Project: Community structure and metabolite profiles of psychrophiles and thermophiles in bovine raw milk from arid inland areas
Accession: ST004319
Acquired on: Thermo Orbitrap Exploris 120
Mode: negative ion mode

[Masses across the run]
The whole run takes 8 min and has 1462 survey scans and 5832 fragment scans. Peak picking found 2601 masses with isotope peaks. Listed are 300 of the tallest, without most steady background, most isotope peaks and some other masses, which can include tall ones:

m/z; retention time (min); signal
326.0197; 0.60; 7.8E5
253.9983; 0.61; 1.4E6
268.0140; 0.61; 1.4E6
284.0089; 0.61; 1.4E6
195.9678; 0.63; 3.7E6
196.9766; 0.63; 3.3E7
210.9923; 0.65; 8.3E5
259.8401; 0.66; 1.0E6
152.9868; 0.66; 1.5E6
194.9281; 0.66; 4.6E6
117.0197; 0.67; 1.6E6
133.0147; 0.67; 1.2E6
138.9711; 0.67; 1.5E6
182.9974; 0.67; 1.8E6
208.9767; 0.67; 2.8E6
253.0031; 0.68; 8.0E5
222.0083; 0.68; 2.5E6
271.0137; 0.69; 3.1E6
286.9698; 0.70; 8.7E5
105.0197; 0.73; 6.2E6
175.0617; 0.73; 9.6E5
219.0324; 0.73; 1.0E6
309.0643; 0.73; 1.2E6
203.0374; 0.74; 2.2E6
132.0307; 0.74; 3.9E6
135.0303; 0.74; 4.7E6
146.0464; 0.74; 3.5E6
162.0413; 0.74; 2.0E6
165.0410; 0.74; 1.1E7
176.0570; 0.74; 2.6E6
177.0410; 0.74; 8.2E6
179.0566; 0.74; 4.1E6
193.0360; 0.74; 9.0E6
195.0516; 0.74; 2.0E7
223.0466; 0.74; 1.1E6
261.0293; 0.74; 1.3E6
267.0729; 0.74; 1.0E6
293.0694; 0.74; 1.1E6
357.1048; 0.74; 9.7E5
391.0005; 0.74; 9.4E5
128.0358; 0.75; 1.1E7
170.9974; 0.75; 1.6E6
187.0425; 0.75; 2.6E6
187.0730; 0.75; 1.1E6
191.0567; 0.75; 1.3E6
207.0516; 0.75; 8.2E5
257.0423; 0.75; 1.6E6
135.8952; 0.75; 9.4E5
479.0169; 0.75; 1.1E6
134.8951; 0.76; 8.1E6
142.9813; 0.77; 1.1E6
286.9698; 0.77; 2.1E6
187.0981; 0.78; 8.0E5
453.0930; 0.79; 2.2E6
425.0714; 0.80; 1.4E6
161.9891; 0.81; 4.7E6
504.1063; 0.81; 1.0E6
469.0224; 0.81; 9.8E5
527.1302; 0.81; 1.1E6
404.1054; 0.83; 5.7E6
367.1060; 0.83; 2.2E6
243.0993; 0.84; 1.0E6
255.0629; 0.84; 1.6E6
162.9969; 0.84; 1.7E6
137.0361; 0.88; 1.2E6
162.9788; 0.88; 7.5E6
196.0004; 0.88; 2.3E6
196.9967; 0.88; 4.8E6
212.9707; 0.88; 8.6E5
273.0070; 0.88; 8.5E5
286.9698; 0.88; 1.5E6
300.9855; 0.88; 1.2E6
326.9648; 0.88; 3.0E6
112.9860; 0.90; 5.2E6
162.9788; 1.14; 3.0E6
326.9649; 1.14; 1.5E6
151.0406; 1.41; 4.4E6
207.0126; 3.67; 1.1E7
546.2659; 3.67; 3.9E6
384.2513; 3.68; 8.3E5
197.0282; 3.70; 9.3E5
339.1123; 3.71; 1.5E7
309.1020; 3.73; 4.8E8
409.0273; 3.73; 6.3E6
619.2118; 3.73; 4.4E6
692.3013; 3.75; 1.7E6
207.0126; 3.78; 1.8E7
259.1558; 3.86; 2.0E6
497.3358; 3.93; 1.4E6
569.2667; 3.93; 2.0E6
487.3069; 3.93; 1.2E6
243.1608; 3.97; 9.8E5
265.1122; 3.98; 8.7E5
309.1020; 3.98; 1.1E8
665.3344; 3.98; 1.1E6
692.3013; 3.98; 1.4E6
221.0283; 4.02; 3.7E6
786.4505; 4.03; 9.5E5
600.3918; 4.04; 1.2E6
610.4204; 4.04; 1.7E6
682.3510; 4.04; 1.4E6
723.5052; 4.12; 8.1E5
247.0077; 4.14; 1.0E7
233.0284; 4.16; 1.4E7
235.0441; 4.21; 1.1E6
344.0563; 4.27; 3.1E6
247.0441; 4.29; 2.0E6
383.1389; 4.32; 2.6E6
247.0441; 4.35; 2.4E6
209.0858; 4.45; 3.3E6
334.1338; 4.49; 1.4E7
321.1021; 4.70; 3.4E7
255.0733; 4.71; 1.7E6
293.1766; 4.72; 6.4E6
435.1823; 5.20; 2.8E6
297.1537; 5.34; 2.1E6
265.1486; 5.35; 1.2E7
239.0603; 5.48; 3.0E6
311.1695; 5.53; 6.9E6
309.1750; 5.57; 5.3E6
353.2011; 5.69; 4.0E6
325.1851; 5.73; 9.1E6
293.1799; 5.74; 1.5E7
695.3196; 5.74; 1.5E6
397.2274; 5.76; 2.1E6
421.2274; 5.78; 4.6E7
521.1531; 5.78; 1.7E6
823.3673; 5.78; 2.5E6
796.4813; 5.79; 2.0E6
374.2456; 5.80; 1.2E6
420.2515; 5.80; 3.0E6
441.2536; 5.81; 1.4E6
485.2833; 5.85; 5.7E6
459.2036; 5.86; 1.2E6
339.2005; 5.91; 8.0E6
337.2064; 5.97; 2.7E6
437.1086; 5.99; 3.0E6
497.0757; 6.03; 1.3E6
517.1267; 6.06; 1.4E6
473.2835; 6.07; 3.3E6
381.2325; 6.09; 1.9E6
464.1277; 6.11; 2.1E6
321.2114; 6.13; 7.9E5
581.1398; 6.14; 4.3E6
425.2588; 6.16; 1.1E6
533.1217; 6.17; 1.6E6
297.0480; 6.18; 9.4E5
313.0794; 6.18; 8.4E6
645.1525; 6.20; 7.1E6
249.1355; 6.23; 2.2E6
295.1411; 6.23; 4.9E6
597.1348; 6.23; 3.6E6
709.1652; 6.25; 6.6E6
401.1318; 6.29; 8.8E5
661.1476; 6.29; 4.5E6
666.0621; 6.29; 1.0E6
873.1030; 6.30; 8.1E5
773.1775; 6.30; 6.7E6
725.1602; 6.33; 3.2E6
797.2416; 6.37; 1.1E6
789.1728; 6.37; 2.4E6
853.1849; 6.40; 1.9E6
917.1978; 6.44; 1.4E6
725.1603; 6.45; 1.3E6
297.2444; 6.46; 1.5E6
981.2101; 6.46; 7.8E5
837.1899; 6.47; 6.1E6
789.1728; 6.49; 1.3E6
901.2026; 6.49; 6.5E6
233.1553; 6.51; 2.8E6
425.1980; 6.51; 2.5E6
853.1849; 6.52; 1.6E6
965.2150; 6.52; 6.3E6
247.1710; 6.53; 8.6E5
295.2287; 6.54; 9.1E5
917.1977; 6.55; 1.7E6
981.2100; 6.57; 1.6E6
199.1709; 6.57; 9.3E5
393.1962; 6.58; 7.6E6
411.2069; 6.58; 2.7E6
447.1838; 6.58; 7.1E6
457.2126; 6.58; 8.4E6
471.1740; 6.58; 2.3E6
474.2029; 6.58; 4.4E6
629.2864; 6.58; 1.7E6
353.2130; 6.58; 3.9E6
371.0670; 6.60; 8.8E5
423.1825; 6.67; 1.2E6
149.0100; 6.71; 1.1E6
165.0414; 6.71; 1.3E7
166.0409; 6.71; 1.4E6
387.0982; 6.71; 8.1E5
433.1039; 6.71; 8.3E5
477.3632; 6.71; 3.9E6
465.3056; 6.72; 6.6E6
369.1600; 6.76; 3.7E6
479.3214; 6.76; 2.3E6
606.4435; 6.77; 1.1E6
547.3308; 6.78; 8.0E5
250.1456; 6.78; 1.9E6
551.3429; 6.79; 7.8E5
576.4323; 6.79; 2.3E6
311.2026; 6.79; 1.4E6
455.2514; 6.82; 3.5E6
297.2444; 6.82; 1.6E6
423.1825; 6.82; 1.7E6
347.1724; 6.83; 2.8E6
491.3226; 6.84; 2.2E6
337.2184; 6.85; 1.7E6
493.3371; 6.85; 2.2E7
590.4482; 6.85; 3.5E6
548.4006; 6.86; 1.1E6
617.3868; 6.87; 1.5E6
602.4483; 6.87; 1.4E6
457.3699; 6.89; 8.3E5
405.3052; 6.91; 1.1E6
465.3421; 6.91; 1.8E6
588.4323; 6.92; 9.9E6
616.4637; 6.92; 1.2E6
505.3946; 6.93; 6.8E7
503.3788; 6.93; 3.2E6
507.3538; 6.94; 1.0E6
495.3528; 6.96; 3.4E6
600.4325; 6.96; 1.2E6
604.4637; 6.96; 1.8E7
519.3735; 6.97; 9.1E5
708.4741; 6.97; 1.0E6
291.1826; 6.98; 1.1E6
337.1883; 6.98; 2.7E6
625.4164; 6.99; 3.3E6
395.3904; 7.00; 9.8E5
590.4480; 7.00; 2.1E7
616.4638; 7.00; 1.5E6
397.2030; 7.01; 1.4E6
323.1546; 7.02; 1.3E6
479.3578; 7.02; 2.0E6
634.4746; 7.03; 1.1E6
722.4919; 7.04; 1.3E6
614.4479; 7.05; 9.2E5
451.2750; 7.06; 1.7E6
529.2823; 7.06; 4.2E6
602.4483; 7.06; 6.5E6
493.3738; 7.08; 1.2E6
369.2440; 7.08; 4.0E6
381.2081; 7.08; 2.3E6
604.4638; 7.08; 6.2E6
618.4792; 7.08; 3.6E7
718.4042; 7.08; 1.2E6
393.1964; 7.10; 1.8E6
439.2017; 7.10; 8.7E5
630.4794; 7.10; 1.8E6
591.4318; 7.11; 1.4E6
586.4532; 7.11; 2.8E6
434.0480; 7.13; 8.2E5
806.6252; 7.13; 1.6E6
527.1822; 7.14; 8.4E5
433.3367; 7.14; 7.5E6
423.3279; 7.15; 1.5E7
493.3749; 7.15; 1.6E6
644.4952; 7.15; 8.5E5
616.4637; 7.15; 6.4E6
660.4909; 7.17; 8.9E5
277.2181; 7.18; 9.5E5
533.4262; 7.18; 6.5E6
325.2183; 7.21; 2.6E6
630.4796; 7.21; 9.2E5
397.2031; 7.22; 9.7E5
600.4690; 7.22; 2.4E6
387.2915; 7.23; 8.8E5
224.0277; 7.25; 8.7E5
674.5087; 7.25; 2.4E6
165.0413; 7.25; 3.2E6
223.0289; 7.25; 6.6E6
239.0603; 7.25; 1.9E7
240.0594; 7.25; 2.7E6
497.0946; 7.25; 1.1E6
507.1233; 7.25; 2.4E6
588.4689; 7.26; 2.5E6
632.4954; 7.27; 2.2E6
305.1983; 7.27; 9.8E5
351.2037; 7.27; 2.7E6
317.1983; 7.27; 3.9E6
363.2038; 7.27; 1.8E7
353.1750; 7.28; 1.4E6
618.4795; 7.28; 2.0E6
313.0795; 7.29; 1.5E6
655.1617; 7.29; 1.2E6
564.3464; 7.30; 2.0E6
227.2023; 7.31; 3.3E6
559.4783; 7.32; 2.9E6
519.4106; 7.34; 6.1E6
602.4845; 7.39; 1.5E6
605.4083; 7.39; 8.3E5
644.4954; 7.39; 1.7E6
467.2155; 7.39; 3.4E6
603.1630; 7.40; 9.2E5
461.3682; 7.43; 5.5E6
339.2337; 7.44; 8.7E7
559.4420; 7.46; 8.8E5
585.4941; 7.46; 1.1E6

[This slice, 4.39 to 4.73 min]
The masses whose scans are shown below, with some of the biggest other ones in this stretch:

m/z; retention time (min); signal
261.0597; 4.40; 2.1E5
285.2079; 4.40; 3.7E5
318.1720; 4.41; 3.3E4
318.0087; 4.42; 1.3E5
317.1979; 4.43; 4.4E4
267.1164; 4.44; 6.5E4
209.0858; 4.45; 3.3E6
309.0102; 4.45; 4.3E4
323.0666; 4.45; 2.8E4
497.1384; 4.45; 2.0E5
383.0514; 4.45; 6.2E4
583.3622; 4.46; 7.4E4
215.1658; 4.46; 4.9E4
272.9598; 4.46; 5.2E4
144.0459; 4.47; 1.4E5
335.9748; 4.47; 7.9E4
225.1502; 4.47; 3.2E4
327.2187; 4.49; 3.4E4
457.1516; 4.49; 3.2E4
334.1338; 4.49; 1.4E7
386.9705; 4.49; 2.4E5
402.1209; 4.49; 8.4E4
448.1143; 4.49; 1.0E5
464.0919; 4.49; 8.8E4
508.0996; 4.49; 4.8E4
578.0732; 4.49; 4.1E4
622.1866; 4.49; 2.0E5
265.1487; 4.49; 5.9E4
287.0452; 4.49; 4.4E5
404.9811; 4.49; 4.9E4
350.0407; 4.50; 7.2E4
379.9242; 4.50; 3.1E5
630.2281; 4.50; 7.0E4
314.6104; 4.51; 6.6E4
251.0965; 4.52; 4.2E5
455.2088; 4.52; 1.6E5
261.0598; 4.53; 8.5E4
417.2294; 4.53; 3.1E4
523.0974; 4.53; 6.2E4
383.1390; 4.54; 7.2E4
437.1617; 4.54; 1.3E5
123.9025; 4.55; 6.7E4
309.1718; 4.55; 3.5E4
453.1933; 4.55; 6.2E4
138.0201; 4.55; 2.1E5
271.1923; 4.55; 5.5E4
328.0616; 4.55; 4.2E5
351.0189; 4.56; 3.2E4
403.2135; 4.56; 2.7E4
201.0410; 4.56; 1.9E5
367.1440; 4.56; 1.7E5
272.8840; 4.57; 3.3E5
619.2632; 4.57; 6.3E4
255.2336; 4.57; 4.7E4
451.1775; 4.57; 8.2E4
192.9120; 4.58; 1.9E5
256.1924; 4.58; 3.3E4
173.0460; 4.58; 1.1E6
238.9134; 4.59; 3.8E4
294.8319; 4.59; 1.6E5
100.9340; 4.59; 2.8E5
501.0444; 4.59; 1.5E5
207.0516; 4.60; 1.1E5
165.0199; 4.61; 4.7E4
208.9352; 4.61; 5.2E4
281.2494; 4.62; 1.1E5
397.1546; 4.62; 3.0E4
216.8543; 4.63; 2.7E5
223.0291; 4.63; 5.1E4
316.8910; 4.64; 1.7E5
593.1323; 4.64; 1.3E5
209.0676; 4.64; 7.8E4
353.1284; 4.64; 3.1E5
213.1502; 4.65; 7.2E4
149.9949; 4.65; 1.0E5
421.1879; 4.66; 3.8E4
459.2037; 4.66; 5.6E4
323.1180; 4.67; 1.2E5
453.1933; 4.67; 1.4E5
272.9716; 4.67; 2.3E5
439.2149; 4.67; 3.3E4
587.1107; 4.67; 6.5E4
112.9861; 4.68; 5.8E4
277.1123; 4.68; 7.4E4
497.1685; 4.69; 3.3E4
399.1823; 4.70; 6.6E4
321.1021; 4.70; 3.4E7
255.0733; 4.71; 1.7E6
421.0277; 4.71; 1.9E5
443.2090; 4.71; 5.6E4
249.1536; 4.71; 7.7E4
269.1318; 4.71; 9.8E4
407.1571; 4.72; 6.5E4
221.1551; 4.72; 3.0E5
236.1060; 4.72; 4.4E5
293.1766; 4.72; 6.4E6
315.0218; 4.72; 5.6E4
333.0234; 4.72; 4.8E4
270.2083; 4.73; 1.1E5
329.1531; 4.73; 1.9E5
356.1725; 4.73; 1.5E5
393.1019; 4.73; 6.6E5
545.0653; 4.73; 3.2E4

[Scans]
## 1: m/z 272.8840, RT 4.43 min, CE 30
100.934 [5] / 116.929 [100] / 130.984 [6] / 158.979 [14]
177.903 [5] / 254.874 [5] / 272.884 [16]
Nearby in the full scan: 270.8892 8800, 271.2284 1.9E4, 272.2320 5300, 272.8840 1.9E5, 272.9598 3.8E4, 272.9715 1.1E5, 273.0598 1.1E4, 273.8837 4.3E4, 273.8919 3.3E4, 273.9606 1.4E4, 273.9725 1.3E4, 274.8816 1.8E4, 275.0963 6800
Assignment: Likely inorganic or metal-containing ion. Estimated probability 0.80.

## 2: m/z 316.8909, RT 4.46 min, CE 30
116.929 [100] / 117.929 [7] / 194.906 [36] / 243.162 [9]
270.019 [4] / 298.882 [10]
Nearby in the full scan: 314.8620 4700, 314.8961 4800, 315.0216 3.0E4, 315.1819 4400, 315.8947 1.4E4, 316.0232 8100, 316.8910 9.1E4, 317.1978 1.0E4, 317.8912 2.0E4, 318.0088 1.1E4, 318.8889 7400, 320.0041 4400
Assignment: Likely inorganic or metal-containing ion. Estimated probability 0.80.

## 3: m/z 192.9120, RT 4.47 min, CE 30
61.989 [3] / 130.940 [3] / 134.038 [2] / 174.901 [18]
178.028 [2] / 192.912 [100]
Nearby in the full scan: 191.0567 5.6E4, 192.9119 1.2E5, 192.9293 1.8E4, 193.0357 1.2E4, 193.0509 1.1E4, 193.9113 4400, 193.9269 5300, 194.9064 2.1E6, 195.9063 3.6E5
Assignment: Likely inorganic or metal-containing ion. This scan alone may not settle the call. Estimated probability 0.78.

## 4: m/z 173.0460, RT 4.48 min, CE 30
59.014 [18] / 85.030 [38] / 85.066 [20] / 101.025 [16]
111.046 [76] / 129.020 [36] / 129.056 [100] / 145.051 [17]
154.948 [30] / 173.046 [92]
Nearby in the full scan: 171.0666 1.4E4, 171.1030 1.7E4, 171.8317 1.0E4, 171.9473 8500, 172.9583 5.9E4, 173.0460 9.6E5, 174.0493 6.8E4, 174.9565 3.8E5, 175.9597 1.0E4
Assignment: Likely formula C7H10O5 ([M-H]-, ion C7H9O5-). Estimated probability 0.99.
Ranked candidates for C7H10O5 [M-H]-: 30% 2-Oxoheptanedioic acid, O=C(O)CCCCC(=O)C(=O)O | 5% C=C(C(=O)O)C(O)CCC(=O)O (in silico) | 4% 2-(2-oxoethyl)pentanedioic acid, O=CCC(CCC(=O)O)C(=O)O | 3% O=C(O)CCC1OC(=O)CC1O (in silico) | 58% something else
Assigned peaks: 59.014: C2H3O2- | 85.030: C4H5O2- loss of C3H4O3 | 85.066: C5H9O- loss of C2O4 | 101.025: C4H5O3- loss of C3H4O2 | 111.046: C6H7O2- loss of CH2O3 | 129.020: C5H5O4- loss of C2H4O | 129.056: C6H9O3- loss of CO2 | 145.051: C6H9O4- loss of CO | 173.046: precursor

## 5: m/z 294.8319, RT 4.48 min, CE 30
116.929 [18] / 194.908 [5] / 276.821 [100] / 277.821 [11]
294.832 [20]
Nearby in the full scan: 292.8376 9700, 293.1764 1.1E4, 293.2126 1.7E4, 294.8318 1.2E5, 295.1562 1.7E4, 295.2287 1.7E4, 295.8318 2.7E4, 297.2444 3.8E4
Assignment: Likely inorganic or metal-containing ion. Estimated probability 0.80.

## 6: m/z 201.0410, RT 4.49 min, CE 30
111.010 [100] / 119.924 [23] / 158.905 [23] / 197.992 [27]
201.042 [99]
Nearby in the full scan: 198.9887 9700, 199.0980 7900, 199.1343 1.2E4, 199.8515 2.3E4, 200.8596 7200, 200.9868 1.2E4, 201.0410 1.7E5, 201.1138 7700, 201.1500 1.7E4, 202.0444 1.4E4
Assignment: Likely formula C8H10O6 ([M-H]-, ion C8H9O6-). Estimated probability 0.71.
Ranked candidates for C8H10O6 [M-H]-: 11% Ethyl aconitate, CCOC(=O)C=C(CC(=O)O)C(=O)O | 4% COC(=O)C1C2OC2C(O)C2OC21O | 85% something else
Assigned peaks: 111.010: C5H3O3- loss of C3H6O3 | 201.042: precursor

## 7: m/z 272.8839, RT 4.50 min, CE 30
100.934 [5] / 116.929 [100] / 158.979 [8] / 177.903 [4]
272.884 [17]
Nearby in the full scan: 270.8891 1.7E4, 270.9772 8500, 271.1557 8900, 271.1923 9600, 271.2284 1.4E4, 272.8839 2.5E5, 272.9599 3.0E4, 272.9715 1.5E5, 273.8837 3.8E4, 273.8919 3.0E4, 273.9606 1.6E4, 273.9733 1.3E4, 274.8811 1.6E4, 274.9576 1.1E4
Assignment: Likely inorganic or metal-containing ion. Estimated probability 0.80.

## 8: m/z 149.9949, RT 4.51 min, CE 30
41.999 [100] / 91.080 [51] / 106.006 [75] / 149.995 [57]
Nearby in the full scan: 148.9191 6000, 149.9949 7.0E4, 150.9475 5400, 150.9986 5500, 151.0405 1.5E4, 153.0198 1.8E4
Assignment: Ion formula probably C5N3O3-.

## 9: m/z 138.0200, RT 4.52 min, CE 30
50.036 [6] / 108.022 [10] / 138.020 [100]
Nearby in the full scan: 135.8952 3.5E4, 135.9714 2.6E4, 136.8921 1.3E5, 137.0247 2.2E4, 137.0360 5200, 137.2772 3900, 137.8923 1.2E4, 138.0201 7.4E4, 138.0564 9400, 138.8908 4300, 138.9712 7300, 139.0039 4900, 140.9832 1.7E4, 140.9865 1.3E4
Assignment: Ion formula C6H4NO3-; adduct and structure open. This scan alone may not settle the call.

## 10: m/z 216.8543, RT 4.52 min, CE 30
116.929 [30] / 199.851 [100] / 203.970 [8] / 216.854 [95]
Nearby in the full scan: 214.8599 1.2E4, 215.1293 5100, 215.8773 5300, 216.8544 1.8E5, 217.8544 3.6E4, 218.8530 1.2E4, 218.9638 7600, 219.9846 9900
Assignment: Likely inorganic or metal-containing ion. This scan alone may not settle the call. Estimated probability 0.78.

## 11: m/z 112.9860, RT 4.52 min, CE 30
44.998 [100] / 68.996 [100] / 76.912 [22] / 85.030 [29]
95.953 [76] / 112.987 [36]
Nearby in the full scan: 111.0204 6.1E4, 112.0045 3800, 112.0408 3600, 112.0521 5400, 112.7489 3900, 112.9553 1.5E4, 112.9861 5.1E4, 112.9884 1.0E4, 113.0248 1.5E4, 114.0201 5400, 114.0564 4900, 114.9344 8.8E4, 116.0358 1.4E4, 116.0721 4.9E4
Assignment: Ion formula C2F3O2-; adduct and structure open. Much of the strong signal is not assigned to this ion.

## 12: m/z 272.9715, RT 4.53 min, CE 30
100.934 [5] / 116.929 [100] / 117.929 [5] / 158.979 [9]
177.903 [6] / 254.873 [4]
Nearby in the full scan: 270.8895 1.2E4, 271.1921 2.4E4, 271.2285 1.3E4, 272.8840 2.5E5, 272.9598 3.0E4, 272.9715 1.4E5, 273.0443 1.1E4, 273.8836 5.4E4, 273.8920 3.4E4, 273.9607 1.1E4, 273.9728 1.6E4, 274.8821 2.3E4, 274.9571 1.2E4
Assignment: Likely inorganic or metal-containing ion. Estimated probability 0.80. The spectrum may be mixed.

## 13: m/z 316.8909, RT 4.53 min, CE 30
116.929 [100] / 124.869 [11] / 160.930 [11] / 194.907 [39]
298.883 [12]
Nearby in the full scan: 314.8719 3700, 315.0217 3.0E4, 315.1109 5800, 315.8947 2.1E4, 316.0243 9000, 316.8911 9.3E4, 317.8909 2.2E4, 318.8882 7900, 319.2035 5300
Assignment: Likely inorganic or metal-containing ion. Estimated probability 0.80.

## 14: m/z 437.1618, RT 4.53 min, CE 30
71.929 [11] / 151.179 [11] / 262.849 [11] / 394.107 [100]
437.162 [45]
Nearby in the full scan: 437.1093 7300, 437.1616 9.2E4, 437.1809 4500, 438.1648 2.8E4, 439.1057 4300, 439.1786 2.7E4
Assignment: Ion formula probably C25H25O7-. Estimated probability 0.60.
Assigned peaks: 394.107: C22H18O7-• | 437.162: precursor

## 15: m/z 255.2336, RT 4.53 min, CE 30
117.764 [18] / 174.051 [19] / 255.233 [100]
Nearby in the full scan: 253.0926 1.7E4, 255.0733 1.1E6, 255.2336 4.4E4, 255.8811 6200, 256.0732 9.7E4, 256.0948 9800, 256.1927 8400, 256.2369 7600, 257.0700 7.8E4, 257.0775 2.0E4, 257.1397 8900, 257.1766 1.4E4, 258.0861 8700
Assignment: Ion formula probably C16H31O2-. This scan alone may not settle the call. The spectrum may be mixed.

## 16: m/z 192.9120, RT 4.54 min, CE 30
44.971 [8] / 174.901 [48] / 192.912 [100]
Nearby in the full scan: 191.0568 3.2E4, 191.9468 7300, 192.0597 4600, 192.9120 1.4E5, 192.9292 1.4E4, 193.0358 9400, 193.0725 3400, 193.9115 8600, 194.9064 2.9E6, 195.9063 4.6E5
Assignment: Likely inorganic or metal-containing ion. This scan alone may not settle the call. Estimated probability 0.78.

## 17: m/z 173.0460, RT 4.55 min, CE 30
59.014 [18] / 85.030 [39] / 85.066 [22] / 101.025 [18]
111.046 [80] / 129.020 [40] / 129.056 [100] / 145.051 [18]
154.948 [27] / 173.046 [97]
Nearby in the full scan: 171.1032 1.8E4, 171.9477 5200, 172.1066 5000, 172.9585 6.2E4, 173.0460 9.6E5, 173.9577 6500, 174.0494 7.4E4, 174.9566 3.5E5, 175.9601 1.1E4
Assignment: Likely formula C7H10O5 ([M-H]-, ion C7H9O5-). Estimated probability 0.99.
Ranked candidates for C7H10O5 [M-H]-: 30% 2-Oxoheptanedioic acid, O=C(O)CCCCC(=O)C(=O)O | 5% C=C(C(=O)O)C(O)CCC(=O)O (in silico) | 4% 2-(2-oxoethyl)pentanedioic acid, O=CCC(CCC(=O)O)C(=O)O | 3% O=C(O)CCC1OC(=O)CC1O (in silico) | 58% something else
Assigned peaks: 59.014: C2H3O2- | 85.030: C4H5O2- loss of C3H4O3 | 85.066: C5H9O- loss of C2O4 | 101.025: C4H5O3- loss of C3H4O2 | 111.046: C6H7O2- loss of CH2O3 | 129.020: C5H5O4- loss of C2H4O | 129.056: C6H9O3- loss of CO2 | 145.051: C6H9O4- loss of CO | 173.046: precursor

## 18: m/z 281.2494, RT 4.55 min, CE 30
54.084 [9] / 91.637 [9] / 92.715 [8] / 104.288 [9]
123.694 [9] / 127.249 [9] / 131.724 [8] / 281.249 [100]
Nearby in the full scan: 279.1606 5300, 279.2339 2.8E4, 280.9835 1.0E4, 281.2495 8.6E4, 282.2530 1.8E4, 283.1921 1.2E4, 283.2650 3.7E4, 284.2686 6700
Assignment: Ion formula probably C18H33O2-. This scan alone may not settle the call.

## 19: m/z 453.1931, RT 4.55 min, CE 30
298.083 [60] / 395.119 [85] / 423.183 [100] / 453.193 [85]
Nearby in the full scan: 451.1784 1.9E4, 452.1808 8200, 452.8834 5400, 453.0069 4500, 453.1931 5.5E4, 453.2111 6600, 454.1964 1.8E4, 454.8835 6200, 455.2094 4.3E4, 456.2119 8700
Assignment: Ion formula probably C26H29O7-.

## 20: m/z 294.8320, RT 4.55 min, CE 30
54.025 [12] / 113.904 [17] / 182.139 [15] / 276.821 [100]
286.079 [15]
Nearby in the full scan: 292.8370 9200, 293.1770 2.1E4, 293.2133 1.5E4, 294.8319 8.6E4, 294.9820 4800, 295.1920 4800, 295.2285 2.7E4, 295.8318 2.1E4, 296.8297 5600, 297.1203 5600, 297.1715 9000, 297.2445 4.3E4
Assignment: Likely inorganic or metal-containing ion. This scan alone may not settle the call. Estimated probability 0.78.

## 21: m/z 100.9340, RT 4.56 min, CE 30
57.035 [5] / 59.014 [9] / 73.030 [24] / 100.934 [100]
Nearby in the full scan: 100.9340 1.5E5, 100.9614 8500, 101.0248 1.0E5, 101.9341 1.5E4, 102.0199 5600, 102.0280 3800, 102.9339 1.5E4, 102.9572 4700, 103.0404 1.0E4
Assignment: Unassigned.

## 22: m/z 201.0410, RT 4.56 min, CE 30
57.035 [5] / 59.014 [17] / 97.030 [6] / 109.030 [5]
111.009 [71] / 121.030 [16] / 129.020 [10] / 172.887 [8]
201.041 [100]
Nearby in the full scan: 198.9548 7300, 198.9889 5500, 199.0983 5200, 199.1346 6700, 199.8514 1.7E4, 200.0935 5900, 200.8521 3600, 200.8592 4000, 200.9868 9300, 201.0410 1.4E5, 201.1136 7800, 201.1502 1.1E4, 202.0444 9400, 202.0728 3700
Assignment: Ion formula C8H9O6-; adduct and structure open. Estimated probability 1.00.
Assigned peaks: 57.035: C3H5O- | 59.014: C2H3O2- | 97.030: C5H5O2- | 109.030: C6H5O2- loss of C2H4O4 | 111.009: C5H3O3- loss of C3H6O3 | 121.030: C7H5O2- loss of CH4O4 | 129.020: C5H5O4- loss of C3H4O2 | 201.041: precursor

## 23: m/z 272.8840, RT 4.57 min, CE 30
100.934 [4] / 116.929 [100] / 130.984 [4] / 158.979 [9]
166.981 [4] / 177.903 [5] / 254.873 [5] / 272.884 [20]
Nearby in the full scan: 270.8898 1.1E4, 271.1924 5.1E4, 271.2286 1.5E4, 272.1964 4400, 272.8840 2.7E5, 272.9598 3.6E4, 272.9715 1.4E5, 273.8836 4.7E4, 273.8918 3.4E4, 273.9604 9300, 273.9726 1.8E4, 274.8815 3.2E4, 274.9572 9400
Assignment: Likely inorganic or metal-containing ion. Estimated probability 0.80.

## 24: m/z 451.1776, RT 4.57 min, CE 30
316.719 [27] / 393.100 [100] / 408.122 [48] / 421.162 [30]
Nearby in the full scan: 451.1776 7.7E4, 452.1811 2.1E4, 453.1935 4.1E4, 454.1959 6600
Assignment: Ion formula probably C26H27O7-. Estimated probability 0.59.
Ranked candidates for C26H28O7 [M-H]-: 25% Broussoflavonol B, COc1c(-c2ccc(O)c(O)c2)oc2c(CC=C(C)C)c(O)c(CC=C(C)C)c(O)c2c1=O | 75% something else
Assigned peaks: 393.100: C22H17O7- loss of C4H10 | 408.122: C23H20O7-•

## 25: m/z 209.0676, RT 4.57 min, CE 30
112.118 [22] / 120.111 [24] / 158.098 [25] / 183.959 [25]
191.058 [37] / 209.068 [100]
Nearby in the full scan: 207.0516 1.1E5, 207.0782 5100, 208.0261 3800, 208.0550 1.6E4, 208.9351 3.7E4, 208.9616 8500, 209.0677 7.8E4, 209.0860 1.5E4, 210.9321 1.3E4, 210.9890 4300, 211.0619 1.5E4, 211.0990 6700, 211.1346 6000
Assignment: Ion formula probably C7H13O7-. This scan alone may not settle the call.

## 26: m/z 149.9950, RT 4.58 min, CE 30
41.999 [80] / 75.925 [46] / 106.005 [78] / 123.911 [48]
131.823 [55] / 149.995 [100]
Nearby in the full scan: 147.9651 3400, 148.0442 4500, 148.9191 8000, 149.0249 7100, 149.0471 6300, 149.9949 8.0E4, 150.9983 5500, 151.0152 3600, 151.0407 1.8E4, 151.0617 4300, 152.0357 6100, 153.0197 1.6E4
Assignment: Ion formula probably C5N3O3-.

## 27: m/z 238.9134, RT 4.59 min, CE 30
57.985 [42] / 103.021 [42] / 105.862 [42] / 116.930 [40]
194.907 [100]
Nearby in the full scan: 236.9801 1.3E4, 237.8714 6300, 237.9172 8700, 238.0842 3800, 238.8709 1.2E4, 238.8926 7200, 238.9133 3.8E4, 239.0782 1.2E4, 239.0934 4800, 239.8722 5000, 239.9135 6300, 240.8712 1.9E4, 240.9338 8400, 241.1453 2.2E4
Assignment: Likely inorganic or metal-containing ion. Estimated probability 0.65.

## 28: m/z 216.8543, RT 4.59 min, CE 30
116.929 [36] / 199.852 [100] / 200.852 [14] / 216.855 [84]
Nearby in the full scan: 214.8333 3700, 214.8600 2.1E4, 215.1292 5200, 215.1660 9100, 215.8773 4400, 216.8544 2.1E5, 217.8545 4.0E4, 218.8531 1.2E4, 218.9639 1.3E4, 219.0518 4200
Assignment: Likely inorganic or metal-containing ion. Estimated probability 0.80.

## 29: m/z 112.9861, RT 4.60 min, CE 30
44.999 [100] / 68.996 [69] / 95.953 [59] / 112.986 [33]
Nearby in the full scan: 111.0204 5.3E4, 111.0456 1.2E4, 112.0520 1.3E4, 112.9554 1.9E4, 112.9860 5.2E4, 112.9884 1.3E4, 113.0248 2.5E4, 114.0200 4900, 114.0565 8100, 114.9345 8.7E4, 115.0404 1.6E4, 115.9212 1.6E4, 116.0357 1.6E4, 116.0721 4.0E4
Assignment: Ion formula C2F3O2-; adduct and structure open. Much of the strong signal is not assigned to this ion. The spectrum may be mixed.

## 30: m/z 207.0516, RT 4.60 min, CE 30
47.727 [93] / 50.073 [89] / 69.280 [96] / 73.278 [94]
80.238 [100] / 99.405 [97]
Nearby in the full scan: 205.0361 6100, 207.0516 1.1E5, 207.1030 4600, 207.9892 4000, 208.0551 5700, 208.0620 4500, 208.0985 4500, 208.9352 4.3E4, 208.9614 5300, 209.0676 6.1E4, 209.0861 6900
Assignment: Ion formula C7H11O7-; adduct and structure open. This scan alone may not settle the call. Much of the strong signal is not assigned to this ion.

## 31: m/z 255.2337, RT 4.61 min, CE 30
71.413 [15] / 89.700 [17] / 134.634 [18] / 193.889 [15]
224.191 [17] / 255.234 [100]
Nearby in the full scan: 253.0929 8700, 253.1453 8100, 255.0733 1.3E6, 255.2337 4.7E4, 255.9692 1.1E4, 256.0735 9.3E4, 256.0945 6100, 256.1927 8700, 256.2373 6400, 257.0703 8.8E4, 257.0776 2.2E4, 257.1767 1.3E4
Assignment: Ion formula C16H31O2-; adduct and structure open. This scan alone may not settle the call. The spectrum may be mixed.

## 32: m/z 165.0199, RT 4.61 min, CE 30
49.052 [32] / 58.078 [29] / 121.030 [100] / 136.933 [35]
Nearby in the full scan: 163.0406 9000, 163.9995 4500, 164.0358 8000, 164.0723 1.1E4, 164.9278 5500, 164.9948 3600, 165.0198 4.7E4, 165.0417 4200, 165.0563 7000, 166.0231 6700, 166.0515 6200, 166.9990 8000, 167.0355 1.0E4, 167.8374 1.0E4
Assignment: Likely formula C8H6O4 ([M-H]-, ion C8H5O4-). Estimated probability 0.98.
Ranked candidates for C8H6O4 [M-H]-: 37% Terephthalic acid, O=C(O)c1ccc(C(=O)O)cc1 | 63% something else
Assigned peaks: 121.030: C7H5O2- loss of CO2

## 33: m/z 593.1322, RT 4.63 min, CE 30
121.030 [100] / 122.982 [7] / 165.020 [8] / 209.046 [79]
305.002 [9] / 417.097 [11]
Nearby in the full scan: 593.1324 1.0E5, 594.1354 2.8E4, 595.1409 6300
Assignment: Likely formula C30H26O13 ([M-H]-, ion C30H25O13-). Estimated probability 0.92.
Ranked candidates for C30H26O13 [M-H]-: 29% O=C(O)c1ccc(C(=O)OCCOC(=O)c2ccc(C(=O)OCCOC(=O)c3ccc(C(=O)OCCO)cc3)cc2)cc1 | 71% something else
Assigned peaks: 121.030: C7H5O2- | 165.020: C8H5O4- | 209.046: C10H9O5-

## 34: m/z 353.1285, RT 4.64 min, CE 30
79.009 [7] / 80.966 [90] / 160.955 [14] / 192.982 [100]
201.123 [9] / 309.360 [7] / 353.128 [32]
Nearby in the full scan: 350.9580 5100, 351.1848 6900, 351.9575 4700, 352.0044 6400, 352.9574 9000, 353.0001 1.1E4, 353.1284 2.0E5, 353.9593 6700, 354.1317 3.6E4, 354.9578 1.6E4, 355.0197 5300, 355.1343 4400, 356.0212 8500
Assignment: Tentative formulas, best first: C14H25O8S-, score 0.30.

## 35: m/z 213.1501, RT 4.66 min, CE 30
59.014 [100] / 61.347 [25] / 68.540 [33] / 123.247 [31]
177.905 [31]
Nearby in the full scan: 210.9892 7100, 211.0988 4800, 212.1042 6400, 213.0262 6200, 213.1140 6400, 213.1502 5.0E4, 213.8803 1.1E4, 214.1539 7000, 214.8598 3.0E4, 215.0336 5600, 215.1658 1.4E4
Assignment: Ion formula probably C12H21O3-. This scan alone may not settle the call. Much of the strong signal is not assigned to this ion.

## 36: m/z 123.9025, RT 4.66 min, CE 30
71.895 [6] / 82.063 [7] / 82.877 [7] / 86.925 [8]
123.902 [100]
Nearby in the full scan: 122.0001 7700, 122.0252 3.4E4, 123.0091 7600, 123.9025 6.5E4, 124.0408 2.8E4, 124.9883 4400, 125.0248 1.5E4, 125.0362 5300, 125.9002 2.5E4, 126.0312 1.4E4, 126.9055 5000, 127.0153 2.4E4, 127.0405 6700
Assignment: Likely inorganic or metal-containing ion. Estimated probability 0.65.

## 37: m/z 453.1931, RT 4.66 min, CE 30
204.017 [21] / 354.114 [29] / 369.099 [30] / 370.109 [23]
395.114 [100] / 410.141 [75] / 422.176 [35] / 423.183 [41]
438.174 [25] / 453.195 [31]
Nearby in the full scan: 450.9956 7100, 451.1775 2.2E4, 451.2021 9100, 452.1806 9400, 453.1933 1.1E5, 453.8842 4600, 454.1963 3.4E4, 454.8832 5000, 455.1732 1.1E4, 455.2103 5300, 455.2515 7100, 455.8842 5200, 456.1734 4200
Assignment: Likely formula C26H30O7 ([M-H]-, ion C26H29O7-). This scan alone may not settle the call. Estimated probability 0.75.
Ranked candidates for C26H30O7 [M-H]-: 34% dodoviscin H, COc1c(-c2cc(CC=C(C)C)c(O)c(CCC(C)CO)c2)oc2cc(O)cc(O)c2c1=O | 66% something else
Assigned peaks: 354.114: C20H18O6-• | 369.099: C20H17O7- loss of C6H12 | 395.114: C22H19O7- loss of C4H10 | 422.176: C25H26O6-• | 423.183: C25H27O6- loss of CH2O | 453.195: precursor

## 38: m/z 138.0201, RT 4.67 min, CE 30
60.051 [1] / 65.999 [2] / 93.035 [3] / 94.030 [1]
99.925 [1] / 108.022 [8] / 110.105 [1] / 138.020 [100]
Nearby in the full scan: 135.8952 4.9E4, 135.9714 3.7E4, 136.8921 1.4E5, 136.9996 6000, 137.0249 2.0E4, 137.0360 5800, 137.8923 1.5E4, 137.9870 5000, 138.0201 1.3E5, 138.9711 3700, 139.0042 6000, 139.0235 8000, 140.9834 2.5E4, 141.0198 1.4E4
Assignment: Likely formula C6H5NO3 ([M-H]-, ion C6H4NO3-).

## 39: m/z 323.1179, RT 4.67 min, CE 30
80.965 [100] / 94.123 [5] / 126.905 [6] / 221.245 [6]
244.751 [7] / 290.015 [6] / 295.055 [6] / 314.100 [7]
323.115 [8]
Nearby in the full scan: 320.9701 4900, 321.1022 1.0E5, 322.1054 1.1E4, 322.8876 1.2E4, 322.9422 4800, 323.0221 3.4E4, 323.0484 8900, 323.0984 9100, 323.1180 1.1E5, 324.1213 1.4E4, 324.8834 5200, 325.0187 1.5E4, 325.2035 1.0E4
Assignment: Ion formula probably C13H23O7S-. Estimated probability 0.57.
Assigned peaks: 80.965: HO3S- | 323.115: precursor

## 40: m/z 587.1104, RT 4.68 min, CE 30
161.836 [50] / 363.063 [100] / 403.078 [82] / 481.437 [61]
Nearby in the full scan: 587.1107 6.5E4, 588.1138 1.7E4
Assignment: Ion formula probably C24H29O13P2-.

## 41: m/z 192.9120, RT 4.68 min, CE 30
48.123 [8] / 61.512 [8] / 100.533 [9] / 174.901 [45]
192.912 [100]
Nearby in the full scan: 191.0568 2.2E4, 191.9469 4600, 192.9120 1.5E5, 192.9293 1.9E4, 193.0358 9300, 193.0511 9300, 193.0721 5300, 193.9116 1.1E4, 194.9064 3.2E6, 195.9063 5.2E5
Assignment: Likely inorganic or metal-containing ion. This scan alone may not settle the call. Estimated probability 0.78.

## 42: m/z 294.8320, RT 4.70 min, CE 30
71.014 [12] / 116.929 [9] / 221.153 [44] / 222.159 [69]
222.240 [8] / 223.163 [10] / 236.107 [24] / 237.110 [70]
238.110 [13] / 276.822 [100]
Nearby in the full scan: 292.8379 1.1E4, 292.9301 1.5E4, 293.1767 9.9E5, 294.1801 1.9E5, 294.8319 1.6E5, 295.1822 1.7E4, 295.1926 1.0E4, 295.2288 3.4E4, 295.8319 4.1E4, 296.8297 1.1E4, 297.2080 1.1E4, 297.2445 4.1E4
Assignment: Likely inorganic or metal-containing ion. This scan alone may not settle the call. Estimated probability 0.78. The spectrum may be mixed.

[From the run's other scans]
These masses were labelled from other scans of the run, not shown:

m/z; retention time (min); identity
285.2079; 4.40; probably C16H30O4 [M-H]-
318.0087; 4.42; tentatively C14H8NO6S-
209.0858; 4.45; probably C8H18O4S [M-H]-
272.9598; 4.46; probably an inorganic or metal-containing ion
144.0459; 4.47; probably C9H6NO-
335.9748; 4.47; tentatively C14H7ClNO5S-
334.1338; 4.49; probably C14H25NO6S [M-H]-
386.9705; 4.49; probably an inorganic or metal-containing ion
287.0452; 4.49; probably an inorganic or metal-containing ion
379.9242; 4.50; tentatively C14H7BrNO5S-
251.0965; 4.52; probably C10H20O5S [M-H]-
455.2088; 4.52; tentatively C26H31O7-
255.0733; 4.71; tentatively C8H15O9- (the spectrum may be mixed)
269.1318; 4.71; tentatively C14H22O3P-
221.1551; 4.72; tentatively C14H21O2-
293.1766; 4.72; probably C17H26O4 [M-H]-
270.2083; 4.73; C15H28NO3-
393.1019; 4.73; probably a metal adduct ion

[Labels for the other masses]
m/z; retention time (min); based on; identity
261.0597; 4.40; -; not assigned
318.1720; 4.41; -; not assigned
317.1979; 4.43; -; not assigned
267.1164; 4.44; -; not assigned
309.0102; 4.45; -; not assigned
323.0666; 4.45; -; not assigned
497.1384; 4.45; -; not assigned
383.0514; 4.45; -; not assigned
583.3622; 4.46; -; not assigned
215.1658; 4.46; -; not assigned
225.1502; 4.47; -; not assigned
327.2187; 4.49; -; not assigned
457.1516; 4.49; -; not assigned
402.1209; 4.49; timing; probably [M-H+HCOONa]- of the molecule that gives 334.1338 (C14H25NO6S)
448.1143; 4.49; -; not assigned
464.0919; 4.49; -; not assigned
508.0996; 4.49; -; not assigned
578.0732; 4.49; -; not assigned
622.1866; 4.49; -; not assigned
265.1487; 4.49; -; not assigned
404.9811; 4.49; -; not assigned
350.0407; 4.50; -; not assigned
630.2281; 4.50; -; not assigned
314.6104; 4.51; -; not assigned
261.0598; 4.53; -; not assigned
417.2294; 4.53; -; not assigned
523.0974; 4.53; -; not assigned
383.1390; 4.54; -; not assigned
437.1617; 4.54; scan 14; tentatively C25H25O7-
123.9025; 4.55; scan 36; probably an inorganic or metal-containing ion
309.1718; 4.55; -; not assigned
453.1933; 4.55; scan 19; tentatively C26H29O7-
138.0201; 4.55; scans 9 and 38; probably C6H5NO3 [M-H]-
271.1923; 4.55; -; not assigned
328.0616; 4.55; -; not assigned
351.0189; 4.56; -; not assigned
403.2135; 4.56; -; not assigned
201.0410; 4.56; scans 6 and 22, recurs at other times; probably C8H10O6 [M-H]- (perhaps background, or a peak's tail)
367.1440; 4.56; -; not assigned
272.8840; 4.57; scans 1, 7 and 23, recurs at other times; probably an inorganic or metal-containing ion (perhaps background, or a peak's tail)
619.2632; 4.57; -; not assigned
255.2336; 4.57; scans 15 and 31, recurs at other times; tentatively C16H31O2- (the spectrum may be mixed) (perhaps background, or a peak's tail)
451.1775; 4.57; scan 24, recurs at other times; tentatively C26H27O7- (perhaps background, or a peak's tail)
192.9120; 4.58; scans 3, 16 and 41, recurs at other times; probably an inorganic or metal-containing ion (perhaps background, or a peak's tail)
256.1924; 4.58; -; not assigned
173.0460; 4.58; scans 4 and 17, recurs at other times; probably C7H10O5 [M-H]- (perhaps background, or a peak's tail)
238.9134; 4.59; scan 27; probably an inorganic or metal-containing ion
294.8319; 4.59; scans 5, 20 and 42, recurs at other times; probably an inorganic or metal-containing ion (perhaps background, or a peak's tail)
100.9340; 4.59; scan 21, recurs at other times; not assigned (perhaps background, or a peak's tail)
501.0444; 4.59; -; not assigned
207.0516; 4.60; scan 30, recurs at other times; probably C7H11O7- (the spectrum may be mixed) (perhaps background, or a peak's tail)
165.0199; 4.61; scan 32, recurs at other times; probably C8H6O4 [M-H]- (perhaps background, or a peak's tail)
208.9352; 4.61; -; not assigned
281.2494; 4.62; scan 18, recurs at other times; tentatively C18H33O2- (perhaps background, or a peak's tail)
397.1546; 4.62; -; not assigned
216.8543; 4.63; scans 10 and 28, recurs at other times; probably an inorganic or metal-containing ion (perhaps background, or a peak's tail)
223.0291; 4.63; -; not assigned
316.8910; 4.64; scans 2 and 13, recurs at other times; probably an inorganic or metal-containing ion (perhaps background, or a peak's tail)
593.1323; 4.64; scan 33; probably C30H26O13 [M-H]-
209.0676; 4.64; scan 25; tentatively C7H13O7-
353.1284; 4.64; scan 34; not assigned
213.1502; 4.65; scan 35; tentatively C12H21O3- (the spectrum may be mixed)
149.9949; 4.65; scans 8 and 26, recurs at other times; tentatively C5N3O3- (perhaps background, or a peak's tail)
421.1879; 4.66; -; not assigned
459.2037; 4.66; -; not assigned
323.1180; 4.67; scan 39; tentatively C13H23O7S-
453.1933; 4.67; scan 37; probably C26H30O7 [M-H]-
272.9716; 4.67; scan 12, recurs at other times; probably an inorganic or metal-containing ion (perhaps background, or a peak's tail)
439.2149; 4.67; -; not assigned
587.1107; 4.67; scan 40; tentatively C24H29O13P2-
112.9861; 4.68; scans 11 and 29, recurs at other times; probably C2F3O2- (the spectrum may be mixed) (perhaps background, or a peak's tail)
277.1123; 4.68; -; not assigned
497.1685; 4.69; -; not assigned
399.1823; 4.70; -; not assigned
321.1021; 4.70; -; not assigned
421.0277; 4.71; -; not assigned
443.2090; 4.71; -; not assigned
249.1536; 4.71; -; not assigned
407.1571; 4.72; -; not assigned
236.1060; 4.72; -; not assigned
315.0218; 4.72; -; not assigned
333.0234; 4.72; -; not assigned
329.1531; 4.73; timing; probably [M+Cl]- of the molecule that gives 293.1766 (C17H26O4)
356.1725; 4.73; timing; probably [M+NO3]- of the molecule that gives 293.1766 (C17H26O4)
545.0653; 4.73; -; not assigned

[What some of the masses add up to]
- At 4.49 min, 2 masses probably come from one molecule, C14H25NO6S: 334.1338 [M-H]- and 402.1209 [M-H+HCOONa]-.
- At 4.72 min, 3 masses probably come from one molecule, C17H26O4: 293.1766 [M-H]-, 329.1531 [M+Cl]- and 356.1725 [M+NO3]-.